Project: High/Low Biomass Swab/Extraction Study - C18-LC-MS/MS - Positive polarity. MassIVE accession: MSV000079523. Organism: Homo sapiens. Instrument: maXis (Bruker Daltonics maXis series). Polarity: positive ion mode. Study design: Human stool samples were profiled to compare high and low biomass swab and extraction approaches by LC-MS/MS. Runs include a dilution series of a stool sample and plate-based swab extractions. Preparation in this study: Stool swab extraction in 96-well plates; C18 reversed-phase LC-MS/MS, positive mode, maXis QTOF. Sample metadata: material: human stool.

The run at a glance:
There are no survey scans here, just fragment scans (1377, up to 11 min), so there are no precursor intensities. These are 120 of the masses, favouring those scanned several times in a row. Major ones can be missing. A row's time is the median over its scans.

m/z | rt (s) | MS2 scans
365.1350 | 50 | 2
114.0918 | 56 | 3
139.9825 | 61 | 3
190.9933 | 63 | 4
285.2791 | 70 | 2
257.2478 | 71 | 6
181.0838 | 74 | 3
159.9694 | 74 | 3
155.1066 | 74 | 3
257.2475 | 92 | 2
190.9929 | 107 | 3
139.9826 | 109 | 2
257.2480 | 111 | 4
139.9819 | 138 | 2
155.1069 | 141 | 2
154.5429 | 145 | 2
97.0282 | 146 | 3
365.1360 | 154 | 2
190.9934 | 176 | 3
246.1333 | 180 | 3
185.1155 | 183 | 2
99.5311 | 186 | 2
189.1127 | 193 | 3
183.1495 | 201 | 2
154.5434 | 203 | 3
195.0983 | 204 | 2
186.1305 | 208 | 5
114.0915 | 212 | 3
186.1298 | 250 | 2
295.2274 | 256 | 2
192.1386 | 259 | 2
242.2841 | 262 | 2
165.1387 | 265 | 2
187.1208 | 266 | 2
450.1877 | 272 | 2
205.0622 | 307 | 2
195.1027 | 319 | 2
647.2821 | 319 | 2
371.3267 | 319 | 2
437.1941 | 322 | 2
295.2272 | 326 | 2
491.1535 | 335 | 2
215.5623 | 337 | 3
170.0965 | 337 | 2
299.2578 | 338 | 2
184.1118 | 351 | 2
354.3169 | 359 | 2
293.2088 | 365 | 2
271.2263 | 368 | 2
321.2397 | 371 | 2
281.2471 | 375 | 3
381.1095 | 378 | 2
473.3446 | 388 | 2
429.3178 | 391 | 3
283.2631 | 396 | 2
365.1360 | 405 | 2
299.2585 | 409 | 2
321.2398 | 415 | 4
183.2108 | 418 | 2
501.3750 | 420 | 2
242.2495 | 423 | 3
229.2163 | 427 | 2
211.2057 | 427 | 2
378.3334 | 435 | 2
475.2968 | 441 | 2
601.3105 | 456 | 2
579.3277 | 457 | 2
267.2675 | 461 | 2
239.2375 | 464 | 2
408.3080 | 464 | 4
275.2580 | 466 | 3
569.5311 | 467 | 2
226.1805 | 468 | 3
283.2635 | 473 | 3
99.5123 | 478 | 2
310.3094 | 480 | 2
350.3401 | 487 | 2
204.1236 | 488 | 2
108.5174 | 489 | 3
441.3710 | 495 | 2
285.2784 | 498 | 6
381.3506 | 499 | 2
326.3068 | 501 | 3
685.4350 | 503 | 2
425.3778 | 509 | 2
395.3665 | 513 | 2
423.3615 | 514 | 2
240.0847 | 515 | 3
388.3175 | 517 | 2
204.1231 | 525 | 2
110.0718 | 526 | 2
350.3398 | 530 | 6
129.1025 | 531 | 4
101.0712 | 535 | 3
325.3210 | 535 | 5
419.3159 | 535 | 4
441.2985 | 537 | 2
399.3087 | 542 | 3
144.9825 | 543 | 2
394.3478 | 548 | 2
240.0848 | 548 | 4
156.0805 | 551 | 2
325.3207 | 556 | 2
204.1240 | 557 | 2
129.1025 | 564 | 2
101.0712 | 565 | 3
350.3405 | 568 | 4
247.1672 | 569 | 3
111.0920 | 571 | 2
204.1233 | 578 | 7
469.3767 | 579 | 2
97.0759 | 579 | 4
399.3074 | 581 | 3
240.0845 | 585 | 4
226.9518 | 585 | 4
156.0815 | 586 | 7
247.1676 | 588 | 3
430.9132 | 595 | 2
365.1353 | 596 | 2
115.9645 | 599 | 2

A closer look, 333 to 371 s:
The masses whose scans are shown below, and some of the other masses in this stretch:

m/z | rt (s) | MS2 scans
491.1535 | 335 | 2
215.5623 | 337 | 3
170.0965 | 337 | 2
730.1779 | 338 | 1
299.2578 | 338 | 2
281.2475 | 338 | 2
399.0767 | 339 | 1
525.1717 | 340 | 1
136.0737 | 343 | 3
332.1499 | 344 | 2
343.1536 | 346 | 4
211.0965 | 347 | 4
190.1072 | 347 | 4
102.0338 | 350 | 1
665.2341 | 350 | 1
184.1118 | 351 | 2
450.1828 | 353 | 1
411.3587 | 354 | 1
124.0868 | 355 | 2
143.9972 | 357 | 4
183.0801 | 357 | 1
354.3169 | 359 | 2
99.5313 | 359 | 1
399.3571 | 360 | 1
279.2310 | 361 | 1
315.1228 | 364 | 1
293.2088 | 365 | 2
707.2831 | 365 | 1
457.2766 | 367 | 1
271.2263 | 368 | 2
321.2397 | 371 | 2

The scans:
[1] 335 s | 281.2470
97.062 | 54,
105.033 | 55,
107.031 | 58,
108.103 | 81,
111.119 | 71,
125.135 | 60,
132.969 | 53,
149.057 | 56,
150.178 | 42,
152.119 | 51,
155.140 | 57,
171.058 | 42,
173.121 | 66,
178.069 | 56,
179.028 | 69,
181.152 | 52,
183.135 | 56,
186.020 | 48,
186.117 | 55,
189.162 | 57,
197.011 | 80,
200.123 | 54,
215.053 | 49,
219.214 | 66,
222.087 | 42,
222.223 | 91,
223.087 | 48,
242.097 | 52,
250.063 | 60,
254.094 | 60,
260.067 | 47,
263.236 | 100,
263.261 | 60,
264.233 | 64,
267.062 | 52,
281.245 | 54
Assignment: Tentative composition C18H33O2+. Some main peaks are unassigned, so the spectrum may be mixed.

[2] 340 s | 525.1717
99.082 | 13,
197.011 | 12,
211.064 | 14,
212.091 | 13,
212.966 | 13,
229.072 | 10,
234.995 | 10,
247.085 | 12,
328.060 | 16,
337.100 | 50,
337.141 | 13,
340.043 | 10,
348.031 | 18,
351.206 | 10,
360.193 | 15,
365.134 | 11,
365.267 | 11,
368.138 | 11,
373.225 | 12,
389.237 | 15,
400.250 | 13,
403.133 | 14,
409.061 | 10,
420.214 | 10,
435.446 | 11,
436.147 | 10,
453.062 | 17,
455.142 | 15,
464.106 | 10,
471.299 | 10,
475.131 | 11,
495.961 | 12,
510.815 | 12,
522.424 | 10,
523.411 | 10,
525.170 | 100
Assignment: Composition C26H30NaO10+; not identified further. Another ion of the same compound would help confirm this.

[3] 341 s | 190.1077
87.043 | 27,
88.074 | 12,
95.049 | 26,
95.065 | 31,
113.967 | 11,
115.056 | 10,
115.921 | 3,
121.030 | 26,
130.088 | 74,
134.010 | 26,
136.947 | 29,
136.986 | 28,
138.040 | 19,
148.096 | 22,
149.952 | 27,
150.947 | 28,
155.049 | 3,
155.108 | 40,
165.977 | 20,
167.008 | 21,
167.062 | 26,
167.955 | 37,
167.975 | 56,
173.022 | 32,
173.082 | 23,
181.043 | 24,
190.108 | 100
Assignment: Tentative composition C8H16NO4+. Some main peaks are unassigned, so the spectrum may be mixed.

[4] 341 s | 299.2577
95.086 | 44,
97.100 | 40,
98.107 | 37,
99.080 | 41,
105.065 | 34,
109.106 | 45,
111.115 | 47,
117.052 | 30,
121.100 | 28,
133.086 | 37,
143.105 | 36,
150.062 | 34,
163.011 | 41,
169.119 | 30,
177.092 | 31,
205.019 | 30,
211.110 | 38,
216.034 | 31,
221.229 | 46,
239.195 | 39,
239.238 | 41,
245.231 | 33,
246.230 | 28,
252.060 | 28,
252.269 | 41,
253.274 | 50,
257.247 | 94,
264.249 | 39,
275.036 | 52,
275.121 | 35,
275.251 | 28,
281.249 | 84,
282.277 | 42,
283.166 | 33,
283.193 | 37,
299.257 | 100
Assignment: Tentative composition C18H35O3+. Some main peaks are unassigned, so the spectrum may be mixed.

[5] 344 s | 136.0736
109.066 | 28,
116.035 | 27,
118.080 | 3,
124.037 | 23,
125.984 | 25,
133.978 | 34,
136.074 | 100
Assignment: Tentative composition C6H11NNaO+. Another ion of the same compound would help confirm this.

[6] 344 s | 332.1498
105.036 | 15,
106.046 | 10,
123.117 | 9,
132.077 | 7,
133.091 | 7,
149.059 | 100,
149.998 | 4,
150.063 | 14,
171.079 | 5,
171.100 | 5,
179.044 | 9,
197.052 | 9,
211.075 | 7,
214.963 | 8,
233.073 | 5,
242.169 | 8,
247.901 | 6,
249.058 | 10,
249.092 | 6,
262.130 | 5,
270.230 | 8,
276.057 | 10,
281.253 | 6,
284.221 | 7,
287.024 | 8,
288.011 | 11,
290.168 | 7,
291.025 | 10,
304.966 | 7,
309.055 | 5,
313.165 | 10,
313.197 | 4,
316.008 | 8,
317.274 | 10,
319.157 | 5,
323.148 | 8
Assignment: Tentative composition C18H22NO5+.
Peak assignments: m/z 123.117 C9H15+; m/z 149.059 C9H9O2+; m/z 171.079 C12H11O+; m/z 171.100 C9H15O3+; m/z 211.075 C14H11O2+; m/z 249.092 C17H13O2+

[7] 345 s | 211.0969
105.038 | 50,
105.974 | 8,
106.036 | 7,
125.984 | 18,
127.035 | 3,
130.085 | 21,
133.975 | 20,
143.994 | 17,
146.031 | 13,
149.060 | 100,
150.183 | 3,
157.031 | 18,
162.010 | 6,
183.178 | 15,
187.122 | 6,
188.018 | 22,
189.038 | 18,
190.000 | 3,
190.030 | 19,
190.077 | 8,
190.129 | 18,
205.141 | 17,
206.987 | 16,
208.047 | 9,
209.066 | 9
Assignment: Tentative composition C11H15O4+. Some main peaks are unassigned, so the spectrum may be mixed.

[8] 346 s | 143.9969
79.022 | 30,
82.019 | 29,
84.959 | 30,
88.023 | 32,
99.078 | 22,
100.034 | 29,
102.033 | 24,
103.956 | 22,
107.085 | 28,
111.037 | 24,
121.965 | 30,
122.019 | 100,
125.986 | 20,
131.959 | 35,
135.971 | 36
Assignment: Reads as inorganic or metal-containing ion. A better scan would help confirm this.

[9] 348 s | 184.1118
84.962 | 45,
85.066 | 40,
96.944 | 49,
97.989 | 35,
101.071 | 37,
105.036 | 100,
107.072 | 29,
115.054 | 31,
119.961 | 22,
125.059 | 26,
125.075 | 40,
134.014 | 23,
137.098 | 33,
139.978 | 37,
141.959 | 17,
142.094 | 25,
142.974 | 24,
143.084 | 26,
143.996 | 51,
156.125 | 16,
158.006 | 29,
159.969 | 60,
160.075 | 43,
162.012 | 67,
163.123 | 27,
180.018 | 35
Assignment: Low-mass fragments fit 137.098 C9H13O+.

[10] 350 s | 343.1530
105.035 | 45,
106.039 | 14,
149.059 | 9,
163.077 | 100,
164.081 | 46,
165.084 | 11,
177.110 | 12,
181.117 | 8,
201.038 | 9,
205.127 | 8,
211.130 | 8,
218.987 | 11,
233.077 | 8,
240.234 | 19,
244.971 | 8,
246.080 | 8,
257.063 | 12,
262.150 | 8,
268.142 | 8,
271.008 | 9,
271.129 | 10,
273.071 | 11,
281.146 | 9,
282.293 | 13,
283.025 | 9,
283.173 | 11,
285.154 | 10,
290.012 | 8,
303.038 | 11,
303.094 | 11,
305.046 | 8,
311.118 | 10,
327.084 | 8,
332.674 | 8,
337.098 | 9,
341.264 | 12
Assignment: Tentative composition C20H23O5+. Some main peaks are unassigned, so the spectrum may be mixed.

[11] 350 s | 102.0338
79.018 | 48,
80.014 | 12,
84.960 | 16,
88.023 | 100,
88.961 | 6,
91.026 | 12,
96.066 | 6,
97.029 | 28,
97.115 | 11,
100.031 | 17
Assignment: No annotation.

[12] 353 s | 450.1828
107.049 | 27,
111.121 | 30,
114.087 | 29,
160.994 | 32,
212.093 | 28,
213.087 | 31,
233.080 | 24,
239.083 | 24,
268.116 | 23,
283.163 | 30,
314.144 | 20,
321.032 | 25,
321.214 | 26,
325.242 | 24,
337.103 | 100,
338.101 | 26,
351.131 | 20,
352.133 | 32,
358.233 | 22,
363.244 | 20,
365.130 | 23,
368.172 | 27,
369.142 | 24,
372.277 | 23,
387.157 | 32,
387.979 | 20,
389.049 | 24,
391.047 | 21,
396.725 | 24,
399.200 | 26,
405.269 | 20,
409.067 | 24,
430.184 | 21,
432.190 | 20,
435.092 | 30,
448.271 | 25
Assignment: Tentative formulas, best first: C17H34NNaO9P+ 0.15.

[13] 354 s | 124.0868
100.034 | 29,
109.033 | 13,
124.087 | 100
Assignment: Tentative composition C6H10N3+.

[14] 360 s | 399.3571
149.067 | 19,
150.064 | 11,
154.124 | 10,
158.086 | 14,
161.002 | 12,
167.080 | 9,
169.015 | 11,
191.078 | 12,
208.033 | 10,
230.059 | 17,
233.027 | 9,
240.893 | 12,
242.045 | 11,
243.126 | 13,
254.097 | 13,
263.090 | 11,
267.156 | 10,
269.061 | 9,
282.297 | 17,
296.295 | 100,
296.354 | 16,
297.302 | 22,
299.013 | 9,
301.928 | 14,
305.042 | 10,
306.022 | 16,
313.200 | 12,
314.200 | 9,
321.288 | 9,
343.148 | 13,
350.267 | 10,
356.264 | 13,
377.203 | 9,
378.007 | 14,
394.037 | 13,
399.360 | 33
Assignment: Tentative composition C23H47N2O3+.

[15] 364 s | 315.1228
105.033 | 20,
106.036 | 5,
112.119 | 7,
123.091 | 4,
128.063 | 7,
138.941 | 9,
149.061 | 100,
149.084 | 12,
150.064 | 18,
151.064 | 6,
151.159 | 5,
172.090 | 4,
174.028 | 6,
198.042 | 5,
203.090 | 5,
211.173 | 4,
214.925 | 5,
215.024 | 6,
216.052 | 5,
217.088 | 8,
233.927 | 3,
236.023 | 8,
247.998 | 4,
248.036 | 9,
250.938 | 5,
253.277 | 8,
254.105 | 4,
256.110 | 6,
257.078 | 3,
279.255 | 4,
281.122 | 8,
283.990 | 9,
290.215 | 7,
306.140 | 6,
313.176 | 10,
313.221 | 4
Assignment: Tentatively Diethylene glycol dibenzoate, O=C(OCCOCCOC(=O)c1ccccc1)c1ccccc1 (C18H18O5, [M+H]+).
Chance of each structure for C18H18O5 [M+H]+: Diethylene glycol dibenzoate, O=C(OCCOCCOC(=O)c1ccccc1)c1ccccc1 0.54; none of these 0.46
Peak assignments: m/z 105.033 C7H5O+; m/z 149.061 C9H9O2+; m/z 217.088 C13H13O3+

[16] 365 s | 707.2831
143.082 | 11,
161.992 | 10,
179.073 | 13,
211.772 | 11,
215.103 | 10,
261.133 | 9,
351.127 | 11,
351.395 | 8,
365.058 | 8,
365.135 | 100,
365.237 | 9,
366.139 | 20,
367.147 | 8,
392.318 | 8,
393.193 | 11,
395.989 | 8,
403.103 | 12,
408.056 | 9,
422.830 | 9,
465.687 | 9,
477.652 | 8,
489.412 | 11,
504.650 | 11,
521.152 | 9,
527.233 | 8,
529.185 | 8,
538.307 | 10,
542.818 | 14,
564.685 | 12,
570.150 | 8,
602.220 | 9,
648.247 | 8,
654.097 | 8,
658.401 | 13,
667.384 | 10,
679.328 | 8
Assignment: Tentatively Di(propylene glycol) dibenzoate, CC(COCC(C)OC(=O)c1ccccc1)OC(=O)c1ccccc1 (C20H22O5, [2M+Na]+). Another ion of the same compound would help confirm this.
Peak assignments: m/z 215.103 C12H16NaO2+; m/z 393.193 C21H29O7+

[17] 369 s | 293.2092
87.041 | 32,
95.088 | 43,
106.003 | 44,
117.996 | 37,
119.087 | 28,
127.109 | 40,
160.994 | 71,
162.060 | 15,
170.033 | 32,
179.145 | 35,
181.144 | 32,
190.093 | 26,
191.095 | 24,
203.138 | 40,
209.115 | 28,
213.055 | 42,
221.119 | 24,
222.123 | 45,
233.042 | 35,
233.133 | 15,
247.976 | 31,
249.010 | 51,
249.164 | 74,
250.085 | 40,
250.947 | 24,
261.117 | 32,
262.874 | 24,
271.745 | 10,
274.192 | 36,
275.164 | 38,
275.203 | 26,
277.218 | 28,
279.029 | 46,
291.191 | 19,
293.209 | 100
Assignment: Composition C16H30NaO3+; not identified further. Another ion of the same compound would help confirm this. Some main peaks are unassigned, so the spectrum may be mixed.

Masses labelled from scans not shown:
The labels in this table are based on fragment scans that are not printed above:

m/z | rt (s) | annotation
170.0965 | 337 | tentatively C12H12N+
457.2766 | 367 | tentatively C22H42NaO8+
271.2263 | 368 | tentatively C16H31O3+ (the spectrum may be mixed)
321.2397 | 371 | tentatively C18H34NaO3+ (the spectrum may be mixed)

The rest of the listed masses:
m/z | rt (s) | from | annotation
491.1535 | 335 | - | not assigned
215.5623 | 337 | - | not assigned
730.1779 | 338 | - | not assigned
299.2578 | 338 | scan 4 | tentatively C18H35O3+ (the spectrum may be mixed)
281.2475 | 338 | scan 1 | tentatively C18H33O2+ (the spectrum may be mixed)
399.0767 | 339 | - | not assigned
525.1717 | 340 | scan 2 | probably C26H30NaO10+
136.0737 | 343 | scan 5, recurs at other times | tentatively C6H11NNaO+ (perhaps background, or a peak's tail)
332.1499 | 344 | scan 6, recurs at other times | tentatively C18H22NO5+ (perhaps background, or a peak's tail)
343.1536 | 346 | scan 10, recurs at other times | tentatively C20H23O5+ (the spectrum may be mixed) (perhaps background, or a peak's tail)
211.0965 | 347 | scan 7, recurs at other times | tentatively C11H15O4+ (the spectrum may be mixed) (perhaps background, or a peak's tail)
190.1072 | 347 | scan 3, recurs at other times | tentatively C8H16NO4+ (the spectrum may be mixed) (perhaps background, or a peak's tail)
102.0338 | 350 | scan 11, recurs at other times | not assigned (perhaps background, or a peak's tail)
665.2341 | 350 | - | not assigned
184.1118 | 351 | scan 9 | not assigned
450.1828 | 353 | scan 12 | not assigned
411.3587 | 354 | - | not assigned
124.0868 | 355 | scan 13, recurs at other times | tentatively C6H10N3+ (perhaps background, or a peak's tail)
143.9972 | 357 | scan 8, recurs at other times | probably an inorganic or metal-containing ion (perhaps background, or a peak's tail)
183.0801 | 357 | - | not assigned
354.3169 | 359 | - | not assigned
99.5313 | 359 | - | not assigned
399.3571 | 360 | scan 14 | tentatively C23H47N2O3+
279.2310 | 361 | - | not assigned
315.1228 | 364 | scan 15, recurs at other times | tentatively Diethylene glycol dibenzoate, C18H18O5 [M+H]+, usually a lab contaminant (perhaps background, or a peak's tail)
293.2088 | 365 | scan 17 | probably C16H30NaO3+ (the spectrum may be mixed)
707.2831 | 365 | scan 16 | tentatively Di(propylene glycol) dibenzoate, C20H22O5 [2M+Na]+, usually a lab contaminant